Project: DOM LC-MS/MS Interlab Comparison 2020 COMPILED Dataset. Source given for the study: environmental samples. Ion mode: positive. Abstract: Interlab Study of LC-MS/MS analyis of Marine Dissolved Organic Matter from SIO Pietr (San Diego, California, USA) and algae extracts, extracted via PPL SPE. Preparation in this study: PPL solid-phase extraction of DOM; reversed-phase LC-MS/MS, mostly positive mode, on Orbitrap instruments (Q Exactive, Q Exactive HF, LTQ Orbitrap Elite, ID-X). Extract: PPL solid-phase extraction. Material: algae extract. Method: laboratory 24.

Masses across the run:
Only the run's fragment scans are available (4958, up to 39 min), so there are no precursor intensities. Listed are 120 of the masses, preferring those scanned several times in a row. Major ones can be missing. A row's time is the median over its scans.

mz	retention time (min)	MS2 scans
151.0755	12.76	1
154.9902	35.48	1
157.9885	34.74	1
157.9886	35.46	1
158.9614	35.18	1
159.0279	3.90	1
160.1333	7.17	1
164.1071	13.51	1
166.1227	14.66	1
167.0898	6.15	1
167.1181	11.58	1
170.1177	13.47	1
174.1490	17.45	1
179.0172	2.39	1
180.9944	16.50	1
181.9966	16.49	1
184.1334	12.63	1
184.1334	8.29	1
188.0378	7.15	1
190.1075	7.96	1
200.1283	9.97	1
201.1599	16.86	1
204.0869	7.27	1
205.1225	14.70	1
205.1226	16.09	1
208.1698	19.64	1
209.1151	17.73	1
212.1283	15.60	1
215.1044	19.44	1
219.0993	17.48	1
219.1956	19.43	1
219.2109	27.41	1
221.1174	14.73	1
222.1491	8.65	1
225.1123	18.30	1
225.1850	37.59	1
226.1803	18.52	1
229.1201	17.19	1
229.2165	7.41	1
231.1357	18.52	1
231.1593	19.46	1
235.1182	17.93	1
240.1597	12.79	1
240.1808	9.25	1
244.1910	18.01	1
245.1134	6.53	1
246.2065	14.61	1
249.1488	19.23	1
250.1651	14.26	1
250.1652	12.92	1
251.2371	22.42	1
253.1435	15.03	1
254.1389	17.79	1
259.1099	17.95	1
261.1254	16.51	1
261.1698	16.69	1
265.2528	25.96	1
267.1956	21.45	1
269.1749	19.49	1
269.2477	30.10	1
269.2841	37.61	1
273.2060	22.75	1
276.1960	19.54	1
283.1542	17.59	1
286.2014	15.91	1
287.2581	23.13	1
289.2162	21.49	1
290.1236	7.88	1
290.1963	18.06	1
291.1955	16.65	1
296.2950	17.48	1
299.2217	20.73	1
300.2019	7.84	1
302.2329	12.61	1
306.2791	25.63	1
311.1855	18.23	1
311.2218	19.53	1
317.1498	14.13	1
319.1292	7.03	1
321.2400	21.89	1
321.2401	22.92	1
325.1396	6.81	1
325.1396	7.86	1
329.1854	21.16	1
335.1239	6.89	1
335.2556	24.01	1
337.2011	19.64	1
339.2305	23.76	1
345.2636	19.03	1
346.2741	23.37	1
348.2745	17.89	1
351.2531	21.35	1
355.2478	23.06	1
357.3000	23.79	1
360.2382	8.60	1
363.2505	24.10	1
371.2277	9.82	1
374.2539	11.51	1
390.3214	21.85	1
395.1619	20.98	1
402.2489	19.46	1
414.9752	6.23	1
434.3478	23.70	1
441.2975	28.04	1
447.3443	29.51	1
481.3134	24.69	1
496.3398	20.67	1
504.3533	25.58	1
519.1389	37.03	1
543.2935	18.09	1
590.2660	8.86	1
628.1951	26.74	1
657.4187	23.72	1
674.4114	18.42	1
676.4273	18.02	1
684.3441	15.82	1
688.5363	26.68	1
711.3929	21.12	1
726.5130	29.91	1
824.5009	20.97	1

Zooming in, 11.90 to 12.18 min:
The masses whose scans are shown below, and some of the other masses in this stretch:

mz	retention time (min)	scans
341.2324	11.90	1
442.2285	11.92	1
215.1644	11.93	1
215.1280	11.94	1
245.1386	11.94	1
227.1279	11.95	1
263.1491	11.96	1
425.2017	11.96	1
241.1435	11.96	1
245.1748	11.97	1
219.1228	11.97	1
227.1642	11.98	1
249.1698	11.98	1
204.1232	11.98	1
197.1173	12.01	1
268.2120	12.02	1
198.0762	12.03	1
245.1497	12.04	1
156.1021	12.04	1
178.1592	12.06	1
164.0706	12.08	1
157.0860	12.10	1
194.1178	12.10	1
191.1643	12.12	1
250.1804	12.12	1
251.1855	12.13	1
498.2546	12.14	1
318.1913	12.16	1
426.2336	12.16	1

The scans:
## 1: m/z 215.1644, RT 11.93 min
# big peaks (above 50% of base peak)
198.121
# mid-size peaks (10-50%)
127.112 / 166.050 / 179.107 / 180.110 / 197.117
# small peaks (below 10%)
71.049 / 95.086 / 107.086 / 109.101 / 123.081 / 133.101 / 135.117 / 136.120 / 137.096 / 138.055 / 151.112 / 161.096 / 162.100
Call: Ion formula C12H23O3+; adduct and structure open. This scan alone may not settle the call. Much of the strong signal is not assigned to this ion.

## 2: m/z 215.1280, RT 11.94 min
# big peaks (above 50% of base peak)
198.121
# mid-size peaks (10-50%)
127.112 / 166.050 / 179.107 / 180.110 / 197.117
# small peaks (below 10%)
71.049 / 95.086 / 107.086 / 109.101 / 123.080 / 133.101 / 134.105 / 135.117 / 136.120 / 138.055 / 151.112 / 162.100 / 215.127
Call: C11H19O4+; most likely C11H18O4 as [M+H]+. No structure assigned. Much of the strong signal is not assigned to this ion.

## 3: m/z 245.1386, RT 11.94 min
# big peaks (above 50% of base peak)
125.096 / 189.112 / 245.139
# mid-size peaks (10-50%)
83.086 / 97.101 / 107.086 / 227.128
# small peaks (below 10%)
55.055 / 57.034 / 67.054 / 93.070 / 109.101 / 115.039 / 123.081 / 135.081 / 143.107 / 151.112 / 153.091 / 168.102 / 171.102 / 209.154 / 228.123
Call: Ion formula C12H21O5+; adduct and structure open.
Peak formulas, by exact mass: 55.055 C4H7+; 57.034 C3H5O+; 67.054 C5H7+; 83.086 C6H11+; 93.070 C7H9+; 97.101 C7H13+; 107.086 C8H11+; 109.101 C8H13+; 115.039 C5H7O3+; 123.081 C8H11O+; 125.096 C8H13O+; 135.081 C9H11O+; 143.107 C8H15O2+; 153.091 C9H13O2+ (loss of C3H8O3); 171.102 C9H15O3+ (loss of C3H6O2); 189.112 C9H17O4+ (loss of C3H4O); 227.128 C12H19O4+ (loss of H2O); 245.139 precursor

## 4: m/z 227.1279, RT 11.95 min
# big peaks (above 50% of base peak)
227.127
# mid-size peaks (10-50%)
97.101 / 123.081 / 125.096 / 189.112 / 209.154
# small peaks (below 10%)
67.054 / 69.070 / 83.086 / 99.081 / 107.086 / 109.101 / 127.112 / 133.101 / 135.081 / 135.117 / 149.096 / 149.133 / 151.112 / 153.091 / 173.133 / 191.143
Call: C12H19O4+; most likely C12H18O4 as [M+H]+. No structure assigned.
Peak formulas, by exact mass: 67.054 C5H7+; 69.070 C5H9+; 83.086 C6H11+; 97.101 C7H13+; 99.081 C6H11O+; 107.086 C8H11+; 109.101 C8H13+; 123.081 C8H11O+; 125.096 C8H13O+; 127.112 C8H15O+; 133.101 C10H13+ (loss of C2H6O4); 135.081 C9H11O+ (loss of C3H8O3); 135.117 C10H15+ (loss of C2H4O4); 149.096 C10H13O+ (loss of C2H6O3); 149.133 C11H17+ (loss of CH2O4); 151.112 C10H15O+ (loss of C2H4O3); 153.091 C9H13O2+ (loss of C3H6O2); 189.112 C9H17O4+ (loss of C3H2); 227.127 precursor

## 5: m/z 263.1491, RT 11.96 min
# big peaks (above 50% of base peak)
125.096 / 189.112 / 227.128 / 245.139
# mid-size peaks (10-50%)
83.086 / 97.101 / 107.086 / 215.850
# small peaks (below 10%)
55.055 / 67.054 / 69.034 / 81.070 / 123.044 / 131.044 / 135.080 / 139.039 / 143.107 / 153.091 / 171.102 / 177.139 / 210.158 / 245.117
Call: Tentative: MG 9:1;O2 (C12H22O6, [M+H]+). Only the carbons, unsaturation and extra oxygens of the chain are known. Class: monoacylglycerol.
Peak formulas, by exact mass: 55.055 C4H7+; 67.054 C5H7+; 69.034 C4H5O+; 81.070 C6H9+; 83.086 C6H11+; 97.101 C7H13+; 107.086 C8H11+; 125.096 C8H13O+; 135.080 C9H11O+; 143.107 C8H15O2+; 153.091 C9H13O2+; 171.102 C9H15O3+ (loss of C3H8O3); 189.112 C9H17O4+ (loss of C3H6O2); 227.128 C12H19O4+ (loss of 2 H2O); 245.139 C12H21O5+ (loss of H2O)

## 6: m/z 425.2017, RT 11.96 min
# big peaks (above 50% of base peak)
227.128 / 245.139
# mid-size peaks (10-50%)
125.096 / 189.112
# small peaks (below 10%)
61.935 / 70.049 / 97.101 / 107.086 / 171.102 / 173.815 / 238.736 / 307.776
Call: A weak lead: MGMG 9:1;O2, C18H32O11, [M+H]+.
Peak formulas, by exact mass: 97.101 C7H13+; 125.096 C8H13O+; 171.102 C9H15O3+; 189.112 C9H17O4+; 227.128 C12H19O4+; 245.139 C12H21O5+

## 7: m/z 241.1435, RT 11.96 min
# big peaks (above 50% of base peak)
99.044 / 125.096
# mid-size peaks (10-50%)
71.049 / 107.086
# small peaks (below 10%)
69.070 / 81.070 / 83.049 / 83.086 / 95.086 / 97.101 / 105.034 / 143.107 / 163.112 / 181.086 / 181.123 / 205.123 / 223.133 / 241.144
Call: C13H21O4+; most likely C13H20O4 as [M+H]+. No structure assigned.
Peak formulas, by exact mass: 71.049 C4H7O+; 99.044 C5H7O2+; 107.086 C8H11+; 125.096 C8H13O+; 143.107 C8H15O2+ (loss of C5H6O2); 223.133 C13H19O3+ (loss of H2O); 241.144 precursor
Ranked candidates for C13H20O4 [M+H]+: 13% 6,6-dimethylundecane-2,5,7,10-tetrone, CC(=O)CCC(=O)C(C)(C)C(=O)CCC(C)=O (in silico); 8% tridecane-2,5,9,12-tetrone, CC(=O)CCC(=O)CCCC(=O)CCC(C)=O; 3% CC12CCC3(OO1)C(C)(C)CCC(=O)C3(C)O2; 76% something else

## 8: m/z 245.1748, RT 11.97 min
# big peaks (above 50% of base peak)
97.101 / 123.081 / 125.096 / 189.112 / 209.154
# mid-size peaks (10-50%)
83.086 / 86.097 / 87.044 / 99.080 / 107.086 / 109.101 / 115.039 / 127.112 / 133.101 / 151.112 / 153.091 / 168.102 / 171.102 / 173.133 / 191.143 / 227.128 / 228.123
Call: Ion C13H25O4+; neutral C13H24O4, RDBE 2; structure open.
Peak formulas, by exact mass: 83.086 C6H11+; 87.044 C4H7O2+; 97.101 C7H13+; 99.080 C6H11O+; 107.086 C8H11+; 109.101 C8H13+; 115.039 C5H7O3+; 123.081 C8H11O+; 125.096 C8H13O+; 127.112 C8H15O+; 133.101 C10H13+; 151.112 C10H15O+; 171.102 C9H15O3+ (loss of C4H10O); 173.133 C13H17+; 189.112 C9H17O4+ (loss of C4H8); 191.143 C13H19O+ (loss of 3 H2O); 209.154 C13H21O2+ (loss of 2 H2O)

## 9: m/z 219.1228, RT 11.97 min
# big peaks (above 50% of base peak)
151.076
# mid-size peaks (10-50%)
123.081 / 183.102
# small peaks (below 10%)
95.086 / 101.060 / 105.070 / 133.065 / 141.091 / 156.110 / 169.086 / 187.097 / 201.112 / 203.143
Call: C10H19O5+; most likely C10H18O5 as [M+H]+. No structure assigned. Likely class: Hydroxy acids and derivatives.
Peak formulas, by exact mass: 101.060 C5H9O2+; 105.070 C8H9+; 123.081 C8H11O+; 133.065 C9H9O+; 151.076 C9H11O2+; 183.102 C10H15O3+ (loss of 2 H2O)

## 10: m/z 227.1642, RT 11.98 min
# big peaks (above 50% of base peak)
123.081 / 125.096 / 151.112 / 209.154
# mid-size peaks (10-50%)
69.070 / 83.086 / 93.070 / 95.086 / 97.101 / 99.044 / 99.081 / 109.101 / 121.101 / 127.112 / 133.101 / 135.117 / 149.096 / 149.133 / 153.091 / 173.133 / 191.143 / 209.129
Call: C13H23O3+; most likely C13H22O3 as [M+H]+. No structure assigned.
Peak formulas, by exact mass: 69.070 C5H9+; 83.086 C6H11+; 93.070 C7H9+; 95.086 C7H11+; 97.101 C7H13+; 99.044 C5H7O2+; 99.081 C6H11O+; 109.101 C8H13+; 123.081 C8H11O+; 125.096 C8H13O+; 127.112 C8H15O+; 133.101 C10H13+; 135.117 C10H15+ (loss of C3H8O3); 149.096 C10H13O+; 149.133 C11H17+ (loss of C2H6O3); 151.112 C10H15O+ (loss of C3H8O2); 153.091 C9H13O2+ (loss of C4H10O); 173.133 C13H17+ (loss of 3 H2O); 191.143 C13H19O+ (loss of 2 H2O); 209.154 C13H21O2+ (loss of H2O)
Ranked candidates for C13H22O3 [M+H]+: 18% 6,6-dimethyl-2,5,10-undecanetrione, CC(=O)CCCC(C)(C)C(=O)CCC(C)=O; 82% something else

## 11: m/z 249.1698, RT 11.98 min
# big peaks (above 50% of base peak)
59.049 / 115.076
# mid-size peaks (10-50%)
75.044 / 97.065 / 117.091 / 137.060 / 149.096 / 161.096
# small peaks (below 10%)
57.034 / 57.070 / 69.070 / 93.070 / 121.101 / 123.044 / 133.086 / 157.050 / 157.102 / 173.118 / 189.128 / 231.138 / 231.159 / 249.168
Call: C12H25O5+; most likely C12H24O5 as [M+H]+. No structure assigned. Likely class: Organooxygen compounds.
Peak formulas, by exact mass: 57.034 C3H5O+; 57.070 C4H9+; 59.049 C3H7O+; 69.070 C5H9+; 75.044 C3H7O2+; 93.070 C7H9+; 97.065 C6H9O+; 115.076 C6H11O2+; 117.091 C6H13O2+; 123.044 C7H7O2+; 133.086 C6H13O3+; 149.096 C10H13O+; 161.096 C11H13O+; 173.118 C9H17O3+ (loss of C3H8O2); 231.159 C12H23O4+ (loss of H2O); 249.168 precursor
Ranked candidates for C12H24O5 [M+H]+: 8% 2-[2-[2-(oxiran-2-ylmethoxy)propoxy]propoxy]propan-1-ol, CC(CO)OCC(C)OCC(C)OCC1CO1; 7% CC(O)COC(C)COC(C)COCC1CO1; 85% something else

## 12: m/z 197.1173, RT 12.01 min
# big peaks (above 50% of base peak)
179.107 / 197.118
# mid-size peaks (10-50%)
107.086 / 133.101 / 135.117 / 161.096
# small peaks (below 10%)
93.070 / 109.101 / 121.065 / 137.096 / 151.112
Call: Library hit: Loliolide; C11H16O3; [M+H]+; CC1(C)CC(O)CC2(C)OC(=O)C=C12. Class: Organoheterocyclic compounds > Benzofurans.
Peak formulas, by exact mass: 93.070 C7H9+; 107.086 C8H11+ (loss of C3H6O3); 109.101 C8H13+ (loss of C3H4O3); 121.065 C8H9O+ (loss of C3H8O2); 133.101 C10H13+ (loss of CH2O2 + H2O); 135.117 C10H15+ (loss of CH2O3); 137.096 C9H13O+ (loss of C2H4O2); 151.112 C10H15O+ (loss of CH2O2); 161.096 C11H13O+ (loss of 2 H2O); 179.107 C11H15O2+ (loss of H2O); 197.118 precursor

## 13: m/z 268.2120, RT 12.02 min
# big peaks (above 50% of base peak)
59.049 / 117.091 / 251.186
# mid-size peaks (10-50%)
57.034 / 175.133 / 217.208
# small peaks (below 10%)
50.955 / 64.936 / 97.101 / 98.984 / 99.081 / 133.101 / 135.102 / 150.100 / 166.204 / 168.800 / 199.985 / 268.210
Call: C12H30NO5+; most likely C12H26O5 as [M+NH4]+. No structure assigned. Likely class: Organooxygen compounds.
Peak formulas, by exact mass: 57.034 C3H5O+; 59.049 C3H7O+; 97.101 C7H13+; 99.081 C6H11O+; 117.091 C6H13O2+; 133.101 C10H13+; 135.102 C6H15O3+; 175.133 C9H19O3+; 251.186 C12H27O5+ (loss of NH3); 268.210 precursor
Ranked candidates for C12H26O5 [M+NH4]+: 48% 3-[3-[3-(3-hydroxypropoxy)propoxy]propoxy]propan-1-ol, OCCCOCCCOCCCOCCCO; 23% Tetrapropylene glycol, CC(O)COC(C)COC(C)COC(C)CO; 29% something else

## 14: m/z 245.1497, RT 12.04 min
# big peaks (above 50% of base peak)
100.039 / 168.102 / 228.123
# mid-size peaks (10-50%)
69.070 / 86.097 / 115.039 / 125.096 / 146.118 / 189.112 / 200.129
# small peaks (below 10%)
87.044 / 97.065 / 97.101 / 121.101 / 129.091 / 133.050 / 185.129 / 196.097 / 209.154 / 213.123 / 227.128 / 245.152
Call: C11H21N2O4+; most likely C11H20N2O4 as [M+H]+. No structure assigned. Likely class: Carboxylic acids and derivatives.
Peak formulas, by exact mass: 69.070 C5H9+; 86.097 C5H12N+; 87.044 C4H7O2+; 97.065 C6H9O+; 97.101 C7H13+; 100.039 C4H6NO2+; 115.039 C5H7O3+; 125.096 C8H13O+; 129.091 C7H13O2+; 133.050 C5H9O4+; 146.118 C7H16NO2+ (loss of C4H5NO2); 168.102 C9H14NO2+ (loss of C2H7NO2); 185.129 C9H17N2O2+ (loss of C2H4O2); 189.112 C9H17O4+ (loss of C2H4N2); 196.097 C10H14NO3+; 200.129 C10H18NO3+ (loss of CH3NO); 213.123 C10H17N2O3+ (loss of CH4O); 228.123 C11H18NO4+ (loss of NH3); 245.152 precursor

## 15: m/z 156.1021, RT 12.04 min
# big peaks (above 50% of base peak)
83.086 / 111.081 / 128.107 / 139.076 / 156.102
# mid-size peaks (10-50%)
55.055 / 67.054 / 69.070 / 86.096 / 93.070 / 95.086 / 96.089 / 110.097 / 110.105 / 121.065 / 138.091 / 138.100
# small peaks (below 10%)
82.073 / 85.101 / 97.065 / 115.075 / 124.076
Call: Ion formula C8H14NO2+; adduct and structure open.
Peak formulas, by exact mass: 55.055 C4H7+; 67.054 C5H7+ (loss of C3H7NO2); 69.070 C5H9+ (loss of C3H5NO2); 83.086 C6H11+ (loss of C2H3NO2); 85.101 C6H13+ (loss of C2HNO2); 86.096 C5H12N+ (loss of C3H2O2); 93.070 C7H9+ (loss of CH5NO2); 95.086 C7H11+ (loss of CH3NO2); 97.065 C6H9O+ (loss of C2H5NO); 110.097 C7H12N+ (loss of CH2O2); 111.081 C7H11O+ (loss of CH3NO); 115.075 C6H11O2+ (loss of C2H3N); 121.065 C8H9O+ (loss of H2O + NH3); 124.076 C7H10NO+ (loss of CH4O); 128.107 C7H14NO+ (loss of CO); 138.091 C8H12NO+ (loss of H2O); 139.076 C8H11O2+ (loss of NH3); 156.102 precursor

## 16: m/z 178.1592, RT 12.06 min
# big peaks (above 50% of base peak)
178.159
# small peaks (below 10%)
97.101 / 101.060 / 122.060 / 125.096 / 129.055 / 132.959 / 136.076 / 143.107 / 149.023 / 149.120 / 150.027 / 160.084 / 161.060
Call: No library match. Formula: undetermined. Low-mass fragments fit 97.101 C7H13+.

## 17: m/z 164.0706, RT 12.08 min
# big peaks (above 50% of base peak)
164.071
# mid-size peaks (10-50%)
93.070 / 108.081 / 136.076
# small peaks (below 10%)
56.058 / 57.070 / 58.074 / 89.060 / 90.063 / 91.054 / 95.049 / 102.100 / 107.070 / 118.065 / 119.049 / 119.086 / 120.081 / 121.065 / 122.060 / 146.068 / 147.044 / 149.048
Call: Ion formula C9H10NO2+; adduct and structure open.
Peak formulas, by exact mass: 91.054 C7H7+ (loss of C2H3NO2); 93.070 C7H9+ (loss of C2HNO2); 95.049 C6H7O+ (loss of C3H3NO); 108.081 C7H10N+ (loss of C2O2); 118.065 C8H8N+ (loss of CH2O2); 119.049 C8H7O+ (loss of CH3NO); 120.081 C8H10N+ (loss of CO2); 121.065 C8H9O+ (loss of HNCO); 122.060 C7H8NO+ (loss of C2H2O); 136.076 C8H10NO+ (loss of CO); 147.044 C9H7O2+ (loss of NH3); 164.071 precursor

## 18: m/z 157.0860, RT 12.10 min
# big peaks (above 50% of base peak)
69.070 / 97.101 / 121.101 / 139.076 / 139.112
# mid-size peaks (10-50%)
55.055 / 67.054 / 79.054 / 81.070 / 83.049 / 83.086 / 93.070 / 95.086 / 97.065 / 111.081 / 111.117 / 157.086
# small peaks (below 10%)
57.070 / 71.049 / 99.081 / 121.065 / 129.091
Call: Ion formula C8H13O3+; adduct and structure open.
Peak formulas, by exact mass: 55.055 C4H7+; 57.070 C4H9+; 67.054 C5H7+ (loss of C3H6O3); 69.070 C5H9+ (loss of C3H4O3); 71.049 C4H7O+ (loss of C4H6O2); 79.054 C6H7+ (loss of C2H6O3); 81.070 C6H9+ (loss of C2H4O3); 83.049 C5H7O+ (loss of C3H6O2); 83.086 C6H11+ (loss of C2H2O3); 93.070 C7H9+ (loss of CH2O2 + H2O); 95.086 C7H11+ (loss of CH2O3); 97.065 C6H9O+ (loss of C2H4O2); 99.081 C6H11O+ (loss of C2H2O2); 111.081 C7H11O+ (loss of CH2O2); 121.065 C8H9O+ (loss of 2 H2O); 129.091 C7H13O2+ (loss of CO); 139.076 C8H11O2+ (loss of H2O); 157.086 precursor

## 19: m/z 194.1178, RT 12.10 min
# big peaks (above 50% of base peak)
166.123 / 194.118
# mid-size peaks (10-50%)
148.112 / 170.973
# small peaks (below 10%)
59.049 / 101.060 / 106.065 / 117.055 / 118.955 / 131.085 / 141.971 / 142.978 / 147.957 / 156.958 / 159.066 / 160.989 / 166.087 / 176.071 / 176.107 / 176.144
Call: Ion formula C11H16NO2+; adduct and structure open. This ion alone may not settle the call.
Peak formulas, by exact mass: 148.112 C10H14N+ (loss of CH2O2); 166.123 C10H16NO+ (loss of CO); 176.107 C11H14NO+ (loss of H2O); 194.118 precursor

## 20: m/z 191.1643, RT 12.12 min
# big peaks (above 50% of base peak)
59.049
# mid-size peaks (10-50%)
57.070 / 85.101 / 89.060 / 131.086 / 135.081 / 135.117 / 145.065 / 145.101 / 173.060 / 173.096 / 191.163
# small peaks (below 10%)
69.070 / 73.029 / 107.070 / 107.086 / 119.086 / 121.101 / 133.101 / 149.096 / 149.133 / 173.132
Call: C10H23O3+; most likely C10H22O3 as [M+H]+. No structure assigned.
Peak formulas, by exact mass: 57.070 C4H9+; 59.049 C3H7O+; 69.070 C5H9+; 73.029 C3H5O2+; 85.101 C6H13+; 89.060 C4H9O2+; 107.070 C4H11O3+ (loss of C6H12); 107.086 C8H11+; 191.163 precursor

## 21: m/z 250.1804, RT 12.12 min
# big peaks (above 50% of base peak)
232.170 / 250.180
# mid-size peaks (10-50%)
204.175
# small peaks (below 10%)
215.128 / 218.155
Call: C15H24NO2+; most likely C15H23NO2 as [M+H]+. No structure assigned.
Peak formulas, by exact mass: 204.175 C14H22N+ (loss of CH2O2); 232.170 C15H22NO+ (loss of H2O); 250.180 precursor
Ranked candidates for C15H23NO2 [M+H]+: 8% 10-pyridin-3-yldecanoic acid, O=C(O)CCCCCCCCCc1cccnc1; 4% 10-pyridin-2-yldecanoic acid, O=C(O)CCCCCCCCCc1ccccn1; 88% something else

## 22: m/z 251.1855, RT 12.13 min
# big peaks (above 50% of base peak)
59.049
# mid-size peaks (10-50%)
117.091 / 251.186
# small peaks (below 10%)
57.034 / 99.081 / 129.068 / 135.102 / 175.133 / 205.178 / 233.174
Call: C12H27O5+; most likely C12H26O5 as [M+H]+. No structure assigned. Likely class: Organooxygen compounds.
Peak formulas, by exact mass: 57.034 C3H5O+; 59.049 C3H7O+; 117.091 C6H13O2+; 175.133 C9H19O3+ (loss of C3H8O2); 251.186 precursor
Ranked candidates for C12H26O5 [M+H]+: 54% Tetrapropylene glycol, CC(O)COC(C)COC(C)COC(C)CO; 7% CC(O)COCC(C)OC(C)COCC(C)O; 6% 1-[2-[2-(2-hydroxypropoxy)propoxy]propoxy]propan-2-ol, CC(O)COCC(C)OCC(C)OCC(C)O; 4% 3-[3-[3-(3-hydroxypropoxy)propoxy]propoxy]propan-1-ol, OCCCOCCCOCCCOCCCO; 29% something else

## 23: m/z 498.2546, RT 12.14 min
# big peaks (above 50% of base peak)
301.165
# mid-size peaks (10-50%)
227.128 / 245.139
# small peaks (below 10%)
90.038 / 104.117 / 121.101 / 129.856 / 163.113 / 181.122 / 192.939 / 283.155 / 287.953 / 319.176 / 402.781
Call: C21H40NO12+; most likely C21H36O12 as [M+NH4]+. No structure assigned.
Peak formulas, by exact mass: 163.113 C11H15O+; 181.122 C11H17O2+; 227.128 C12H19O4+; 245.139 C12H21O5+; 301.165 C15H25O6+; 319.176 C15H27O7+

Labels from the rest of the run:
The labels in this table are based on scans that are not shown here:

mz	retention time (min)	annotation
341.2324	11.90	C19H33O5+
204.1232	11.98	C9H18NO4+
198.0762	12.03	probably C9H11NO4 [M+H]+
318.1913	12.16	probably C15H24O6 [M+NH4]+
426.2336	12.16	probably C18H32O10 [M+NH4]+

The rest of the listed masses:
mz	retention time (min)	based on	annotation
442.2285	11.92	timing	probably [M+NH4]+ of the molecule that gives 425.2017 (tentatively MGMG 9:1;O2)
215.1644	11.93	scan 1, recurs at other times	probably C12H23O3+ (the spectrum may be mixed) (perhaps background, or a peak's tail)
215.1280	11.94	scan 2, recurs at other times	probably C11H18O4 [M+H]+ (the spectrum may be mixed) (perhaps background, or a peak's tail)
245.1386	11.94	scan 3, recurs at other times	C12H21O5+ (perhaps background, or a peak's tail)
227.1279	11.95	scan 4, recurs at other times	probably C12H18O4 [M+H]+ (perhaps background, or a peak's tail)
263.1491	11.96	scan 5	tentatively MG 9:1;O2 or an isomer, C12H22O6 [M+H]+
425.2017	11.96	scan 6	tentatively MGMG 9:1;O2, C18H32O11 [M+H]+
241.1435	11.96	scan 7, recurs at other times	probably C13H20O4 [M+H]+ (perhaps background, or a peak's tail)
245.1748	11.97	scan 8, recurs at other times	C13H25O4+ (perhaps background, or a peak's tail)
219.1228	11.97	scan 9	probably C10H18O5 [M+H]+
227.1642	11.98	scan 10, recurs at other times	probably C13H22O3 [M+H]+ (perhaps background, or a peak's tail)
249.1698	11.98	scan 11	probably C12H24O5 [M+H]+
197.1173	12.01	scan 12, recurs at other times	putatively Loliolide, C11H16O3 [M+H]+ (perhaps background, or a peak's tail)
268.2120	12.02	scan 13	probably C12H26O5 [M+NH4]+
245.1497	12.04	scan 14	probably C11H20N2O4 [M+H]+
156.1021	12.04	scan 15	C8H14NO2+
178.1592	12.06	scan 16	not assigned
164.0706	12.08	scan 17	C9H10NO2+
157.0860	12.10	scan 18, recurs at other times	C8H13O3+ (perhaps background, or a peak's tail)
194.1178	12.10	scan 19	probably C11H16NO2+
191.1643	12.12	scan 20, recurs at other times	probably C10H22O3 [M+H]+ (perhaps background, or a peak's tail)
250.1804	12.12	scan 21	probably C15H23NO2 [M+H]+
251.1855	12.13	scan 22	probably C12H26O5 [M+H]+
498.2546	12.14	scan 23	probably C21H36O12 [M+NH4]+

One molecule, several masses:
- At 11.96 min, 2 masses probably come from one molecule, tentatively MGMG 9:1;O2 (C18H32O11): 425.2017 [M+H]+ and 442.2285 [M+NH4]+.